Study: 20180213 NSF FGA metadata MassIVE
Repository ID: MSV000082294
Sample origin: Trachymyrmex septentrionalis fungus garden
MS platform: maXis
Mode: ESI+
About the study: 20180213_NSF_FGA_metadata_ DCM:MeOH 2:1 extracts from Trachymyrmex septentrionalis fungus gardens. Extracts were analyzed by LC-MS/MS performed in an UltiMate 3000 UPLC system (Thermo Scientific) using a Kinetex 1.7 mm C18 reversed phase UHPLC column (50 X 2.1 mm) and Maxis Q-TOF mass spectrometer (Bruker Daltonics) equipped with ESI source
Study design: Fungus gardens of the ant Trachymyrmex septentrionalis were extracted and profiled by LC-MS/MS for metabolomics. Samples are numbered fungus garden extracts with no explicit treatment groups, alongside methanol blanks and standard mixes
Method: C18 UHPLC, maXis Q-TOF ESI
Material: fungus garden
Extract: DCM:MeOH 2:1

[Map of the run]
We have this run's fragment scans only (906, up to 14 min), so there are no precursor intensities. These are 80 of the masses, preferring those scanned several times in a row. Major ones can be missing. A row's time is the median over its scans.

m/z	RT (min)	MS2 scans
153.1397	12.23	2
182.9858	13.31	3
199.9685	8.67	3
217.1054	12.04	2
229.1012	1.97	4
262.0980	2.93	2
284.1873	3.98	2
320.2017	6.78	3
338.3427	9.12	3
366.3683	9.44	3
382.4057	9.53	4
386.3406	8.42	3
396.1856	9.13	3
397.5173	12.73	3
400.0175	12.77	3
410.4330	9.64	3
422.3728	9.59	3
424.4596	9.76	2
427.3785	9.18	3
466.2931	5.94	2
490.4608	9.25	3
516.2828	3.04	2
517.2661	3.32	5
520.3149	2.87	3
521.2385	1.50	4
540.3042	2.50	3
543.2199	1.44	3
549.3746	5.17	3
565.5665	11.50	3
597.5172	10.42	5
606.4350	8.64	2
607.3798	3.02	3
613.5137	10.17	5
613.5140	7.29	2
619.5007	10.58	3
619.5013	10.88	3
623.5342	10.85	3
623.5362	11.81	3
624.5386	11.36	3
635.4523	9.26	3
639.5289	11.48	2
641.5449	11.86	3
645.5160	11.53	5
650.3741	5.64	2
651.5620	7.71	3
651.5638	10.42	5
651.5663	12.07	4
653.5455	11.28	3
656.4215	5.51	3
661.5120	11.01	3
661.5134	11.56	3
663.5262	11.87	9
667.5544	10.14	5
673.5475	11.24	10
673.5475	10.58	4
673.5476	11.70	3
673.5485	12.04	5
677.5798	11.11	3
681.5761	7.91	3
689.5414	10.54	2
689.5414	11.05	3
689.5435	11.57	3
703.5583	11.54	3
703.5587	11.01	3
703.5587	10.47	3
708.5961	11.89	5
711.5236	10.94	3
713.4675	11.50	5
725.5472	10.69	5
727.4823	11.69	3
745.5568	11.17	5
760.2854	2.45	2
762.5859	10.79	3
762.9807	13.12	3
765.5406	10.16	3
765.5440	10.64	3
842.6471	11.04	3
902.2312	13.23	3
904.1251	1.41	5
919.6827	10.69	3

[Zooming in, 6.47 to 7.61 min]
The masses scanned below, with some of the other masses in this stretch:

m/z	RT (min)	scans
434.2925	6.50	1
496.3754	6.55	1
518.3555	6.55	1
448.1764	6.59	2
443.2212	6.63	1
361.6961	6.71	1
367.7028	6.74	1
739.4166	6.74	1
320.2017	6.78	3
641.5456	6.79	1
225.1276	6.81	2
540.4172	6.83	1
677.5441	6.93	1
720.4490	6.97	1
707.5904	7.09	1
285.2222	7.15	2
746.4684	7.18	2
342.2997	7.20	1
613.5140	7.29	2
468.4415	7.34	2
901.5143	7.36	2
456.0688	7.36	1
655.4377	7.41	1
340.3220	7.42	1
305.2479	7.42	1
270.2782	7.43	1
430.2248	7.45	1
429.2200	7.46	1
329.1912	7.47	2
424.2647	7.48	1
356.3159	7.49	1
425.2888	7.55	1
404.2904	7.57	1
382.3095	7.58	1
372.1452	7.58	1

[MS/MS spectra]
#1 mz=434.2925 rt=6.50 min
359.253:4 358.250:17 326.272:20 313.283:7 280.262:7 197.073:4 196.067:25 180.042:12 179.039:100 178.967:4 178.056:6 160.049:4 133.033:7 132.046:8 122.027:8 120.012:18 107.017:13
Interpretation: C22H44NO5S+; most likely C22H43NO5S as [M+H]+. No structure assigned.
Candidates for C22H43NO5S [M+H]+, with the chance of each: CCCCCCCCCCCCCCCC(=O)NC(CSCC(O)CO)C(=O)O (0.20) | CCCCCCCCCCCCCCCC(=O)NC(CSC(C)C(O)O)C(=O)O (0.07) | 4-ethylsulfonyl-2-(hexadecanoylamino)butanoic acid, CCCCCCCCCCCCCCCC(=O)NC(CCS(=O)(=O)CC)C(=O)O (0.05) | CCCCCCCCCCCCCCCC(=O)NC(CSC(CO)CO)C(=O)O (0.04) | not listed (0.64)
Peak formulas, by exact mass: 107.017 = C3H7O2S+ | 120.012 = C3H6NO2S+ | 122.027 = C3H8NO2S+ | 132.046 = C5H10NOS+ | 133.033 = C5H9O2S+ | 280.262 = C18H34NO+

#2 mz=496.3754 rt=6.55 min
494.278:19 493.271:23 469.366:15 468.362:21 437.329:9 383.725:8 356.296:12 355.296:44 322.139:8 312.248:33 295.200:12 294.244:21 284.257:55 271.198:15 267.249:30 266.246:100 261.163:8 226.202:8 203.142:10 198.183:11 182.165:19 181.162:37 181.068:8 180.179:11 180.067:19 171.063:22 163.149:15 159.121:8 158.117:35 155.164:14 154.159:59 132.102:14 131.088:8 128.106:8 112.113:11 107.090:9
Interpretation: Precursor loses HCN to 469.366. Low-mass fragments fit 154.159 C10H20N+. Formula: undetermined. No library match.

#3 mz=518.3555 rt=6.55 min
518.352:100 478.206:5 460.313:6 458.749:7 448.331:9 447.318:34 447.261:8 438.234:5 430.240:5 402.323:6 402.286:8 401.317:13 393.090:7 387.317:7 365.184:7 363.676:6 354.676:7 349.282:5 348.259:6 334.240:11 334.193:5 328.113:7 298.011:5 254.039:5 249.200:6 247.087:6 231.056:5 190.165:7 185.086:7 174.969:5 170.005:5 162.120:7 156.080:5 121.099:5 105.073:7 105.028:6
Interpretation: Low-mass fragments fit 156.080 C11H10N+. Formula: undetermined. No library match.

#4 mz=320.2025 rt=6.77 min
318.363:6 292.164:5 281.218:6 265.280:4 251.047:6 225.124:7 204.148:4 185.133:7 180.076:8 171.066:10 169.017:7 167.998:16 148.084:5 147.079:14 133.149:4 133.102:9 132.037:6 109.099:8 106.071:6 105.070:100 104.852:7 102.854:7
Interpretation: C22H26NO+; most likely C22H22O as [M+NH4]+. No structure assigned. This scan alone may not settle the call.
Candidates for C22H22O [M+NH4]+, with the chance of each: 3,4-bis(1-phenylethyl)phenol, CC(c1ccccc1)c1ccc(O)cc1C(C)c1ccccc1 (0.15) | 3,5-bis(1-phenylethyl)phenol, CC(c1ccccc1)c1cc(O)cc(C(C)c2ccccc2)c1 (0.06) | not listed (0.79)
Peak formulas, by exact mass: 105.070 = C8H9+ | 133.102 = C10H13+ | 147.079 = C10H11O+ | 185.133 = C14H17+

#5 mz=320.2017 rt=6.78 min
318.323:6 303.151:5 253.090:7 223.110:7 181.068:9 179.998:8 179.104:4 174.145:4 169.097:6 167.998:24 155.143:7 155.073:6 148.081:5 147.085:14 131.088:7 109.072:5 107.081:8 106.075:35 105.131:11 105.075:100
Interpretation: Ion formula C22H26NO+; adduct and structure open. This scan alone may not settle the call. Much of the strong signal is not assigned to this ion.

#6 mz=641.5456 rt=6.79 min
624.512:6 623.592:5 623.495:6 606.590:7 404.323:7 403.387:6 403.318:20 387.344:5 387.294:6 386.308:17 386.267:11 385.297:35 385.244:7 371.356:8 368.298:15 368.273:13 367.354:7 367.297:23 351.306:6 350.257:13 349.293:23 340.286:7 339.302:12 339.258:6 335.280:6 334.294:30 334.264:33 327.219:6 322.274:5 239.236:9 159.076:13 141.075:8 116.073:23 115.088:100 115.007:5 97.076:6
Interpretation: Low-mass fragments fit 115.088 C5H11N2O+, 97.076 C5H9N2+. Formula: undetermined. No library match.

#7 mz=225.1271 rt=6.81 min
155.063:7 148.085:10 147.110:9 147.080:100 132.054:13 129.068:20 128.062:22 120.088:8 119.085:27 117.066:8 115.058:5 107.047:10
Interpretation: Tentative composition C16H17O+. The call may need more than this one scan.
Peak formulas, by exact mass: 119.085 = C9H11+ | 147.080 = C10H11O+ (loss of C6H6)

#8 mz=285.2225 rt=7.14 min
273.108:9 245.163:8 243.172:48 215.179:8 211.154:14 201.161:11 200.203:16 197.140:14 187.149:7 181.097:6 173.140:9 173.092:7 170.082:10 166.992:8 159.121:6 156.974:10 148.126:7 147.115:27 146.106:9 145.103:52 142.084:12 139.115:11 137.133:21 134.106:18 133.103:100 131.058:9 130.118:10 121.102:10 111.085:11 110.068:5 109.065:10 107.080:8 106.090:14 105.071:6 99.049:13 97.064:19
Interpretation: Tentative composition C20H29O+. This scan alone may not settle the call. Much of the strong signal is not assigned to this ion.

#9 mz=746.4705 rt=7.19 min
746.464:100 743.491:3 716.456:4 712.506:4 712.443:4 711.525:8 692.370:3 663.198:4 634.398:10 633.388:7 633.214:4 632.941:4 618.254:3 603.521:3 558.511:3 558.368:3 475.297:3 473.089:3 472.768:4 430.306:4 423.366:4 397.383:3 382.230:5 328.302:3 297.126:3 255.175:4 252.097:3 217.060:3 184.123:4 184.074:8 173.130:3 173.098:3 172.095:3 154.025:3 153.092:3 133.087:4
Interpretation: [M+H]+ of PC 34:8, C42H68NO8P (rule-based lipid annotation). Sum composition; the individual chains are not resolved.
Peak formulas, by exact mass: 153.092 = C9H13O2+ | 154.025 = C3H9NO4P+ | 172.095 = C8H14NO3+ | 217.060 = C9H14O4P+ | 252.097 = C9H19NO5P+ | 255.175 = C18H23O+ | 397.383 = C29H49+ | 430.306 = C23H45NO4P+ | 475.297 = C28H44O4P+ | 558.368 = C33H53NO4P+ | 633.388 = C36H58O7P+ | 634.398 = C39H57NO4P+

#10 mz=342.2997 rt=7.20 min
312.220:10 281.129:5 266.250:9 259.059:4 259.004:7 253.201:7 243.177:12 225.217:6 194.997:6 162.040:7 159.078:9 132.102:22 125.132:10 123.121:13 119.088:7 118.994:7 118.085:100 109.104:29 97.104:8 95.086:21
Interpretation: C20H40NO3+; most likely C20H39NO3 as [M+H]+. No structure assigned. Class: Carboxylic acids and derivatives.
Candidates for C20H39NO3 [M+H]+, with the chance of each: Val-C15:0, CCCCCCCCCCCCCCC(=O)NC(C(=O)O)C(C)C (in silico) (0.04) | 2-(pentadecanoylamino)pentanoic acid, CCCCCCCCCCCCCCC(=O)NC(CCC)C(=O)O (0.04) | not listed (0.92)
Peak formulas, by exact mass: 95.086 = C7H11+ | 118.085 = C5H12NO2+ | 125.132 = C9H17+ | 132.102 = C6H14NO2+

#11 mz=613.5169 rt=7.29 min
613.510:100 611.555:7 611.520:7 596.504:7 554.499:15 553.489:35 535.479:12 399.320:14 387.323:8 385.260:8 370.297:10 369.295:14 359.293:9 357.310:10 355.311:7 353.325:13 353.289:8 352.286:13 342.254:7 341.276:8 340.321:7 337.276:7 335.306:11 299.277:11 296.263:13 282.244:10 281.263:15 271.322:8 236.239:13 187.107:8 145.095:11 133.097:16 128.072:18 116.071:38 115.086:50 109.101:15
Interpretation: Low-mass fragments fit 116.071 C5H10NO2+, 115.086 C5H11N2O+, 109.101 C8H13+. Formula: undetermined. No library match.

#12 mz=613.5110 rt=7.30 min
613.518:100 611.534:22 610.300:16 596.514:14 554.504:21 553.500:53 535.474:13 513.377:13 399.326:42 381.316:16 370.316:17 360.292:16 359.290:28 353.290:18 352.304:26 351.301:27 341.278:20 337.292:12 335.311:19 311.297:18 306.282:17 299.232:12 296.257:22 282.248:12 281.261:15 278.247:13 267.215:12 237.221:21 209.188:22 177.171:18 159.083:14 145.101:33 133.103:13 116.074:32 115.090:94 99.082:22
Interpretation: Low-mass fragments fit 145.101 C11H13+, 99.082 C6H11O+. Formula: undetermined. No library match.

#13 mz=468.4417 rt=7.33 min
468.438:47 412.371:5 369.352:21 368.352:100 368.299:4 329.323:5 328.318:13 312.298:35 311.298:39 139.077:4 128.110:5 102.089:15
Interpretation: Ion formula C29H58NO3+; adduct and structure open. This scan alone may not settle the call.
Peak formulas, by exact mass: 328.318 = C20H42NO2+ | 368.352 = C23H46NO2+ | 369.352 = C27H45+ | 468.438 = C29H58NO3+ (precursor)

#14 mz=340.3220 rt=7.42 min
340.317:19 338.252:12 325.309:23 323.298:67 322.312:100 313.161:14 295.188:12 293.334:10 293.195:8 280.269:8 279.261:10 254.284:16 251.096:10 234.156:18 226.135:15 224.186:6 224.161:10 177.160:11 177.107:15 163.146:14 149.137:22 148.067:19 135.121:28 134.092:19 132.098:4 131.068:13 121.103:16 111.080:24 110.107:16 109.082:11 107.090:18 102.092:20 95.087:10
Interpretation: A weak lead: NAE 19:1, C21H41NO2, [M+H]+. Much of the strong signal is not assigned to this ion.

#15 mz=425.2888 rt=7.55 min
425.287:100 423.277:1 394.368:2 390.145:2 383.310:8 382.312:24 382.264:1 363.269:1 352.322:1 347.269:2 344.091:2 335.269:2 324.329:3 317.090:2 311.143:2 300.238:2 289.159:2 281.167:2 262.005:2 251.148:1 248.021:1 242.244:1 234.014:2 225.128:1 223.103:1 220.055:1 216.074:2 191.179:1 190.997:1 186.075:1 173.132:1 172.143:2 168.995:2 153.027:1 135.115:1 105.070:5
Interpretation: Tentative composition C22H42NaO6+. This ion alone may not settle the call.

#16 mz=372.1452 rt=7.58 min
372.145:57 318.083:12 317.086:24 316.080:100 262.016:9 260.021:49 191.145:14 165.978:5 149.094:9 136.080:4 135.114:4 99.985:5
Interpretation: C21H26NOS2+; most likely C21H25NOS2 as [M+H]+. No structure assigned.
Candidates for C21H25NOS2 [M+H]+, with the chance of each: CC(C)(C)c1cc(Sc2nc3ccccc3s2)cc(C(C)(C)C)c1O (in silico) (0.19) | CC(C)(C)c1cc(Sc2nc3ccccc3s2)c(O)c(C(C)(C)C)c1 (in silico) (0.04) | not listed (0.77)
Peak formulas, by exact mass: 99.985 = C3H2NOS+ | 165.978 = C7H4NS2+ | 260.021 = C13H10NOS2+ | 316.080 = C17H18NOS2+ (loss of C4H8) | 372.145 = C21H26NOS2+ (precursor)

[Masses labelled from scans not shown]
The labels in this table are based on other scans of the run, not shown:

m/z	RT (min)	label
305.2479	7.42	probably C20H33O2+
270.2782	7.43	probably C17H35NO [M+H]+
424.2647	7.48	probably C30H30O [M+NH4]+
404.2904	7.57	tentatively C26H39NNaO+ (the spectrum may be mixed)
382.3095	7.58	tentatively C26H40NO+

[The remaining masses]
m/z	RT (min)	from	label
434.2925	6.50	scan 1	probably C22H43NO5S [M+H]+
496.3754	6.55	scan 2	not assigned
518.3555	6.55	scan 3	not assigned
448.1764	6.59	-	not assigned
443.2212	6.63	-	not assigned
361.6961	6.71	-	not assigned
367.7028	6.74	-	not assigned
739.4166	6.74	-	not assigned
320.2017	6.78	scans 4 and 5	probably C22H22O [M+NH4]+
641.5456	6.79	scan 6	not assigned
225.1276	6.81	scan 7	tentatively C16H17O+
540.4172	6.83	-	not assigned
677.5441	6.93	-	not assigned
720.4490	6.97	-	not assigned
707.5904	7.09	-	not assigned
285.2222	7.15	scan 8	tentatively C20H29O+ (the spectrum may be mixed)
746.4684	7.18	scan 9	PC 34:8, C42H68NO8P [M+H]+
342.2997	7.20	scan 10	probably C20H39NO3 [M+H]+
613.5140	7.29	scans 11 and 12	not assigned
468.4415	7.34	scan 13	probably C29H58NO3+
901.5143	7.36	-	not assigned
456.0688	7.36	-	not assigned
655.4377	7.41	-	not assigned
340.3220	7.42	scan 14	tentatively NAE 19:1, C21H41NO2 [M+H]+ (the spectrum may be mixed)
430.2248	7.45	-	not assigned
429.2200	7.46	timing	probably [M+Na]+ of the molecule that gives 424.2647 (C30H30O)
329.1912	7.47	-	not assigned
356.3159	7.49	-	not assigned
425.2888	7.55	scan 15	tentatively C22H42NaO6+
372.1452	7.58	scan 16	probably C21H25NOS2 [M+H]+

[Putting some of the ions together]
- At 7.48 min, 2 masses probably come from one molecule, C30H30O: 424.2647 [M+NH4]+ and 429.2200 [M+Na]+.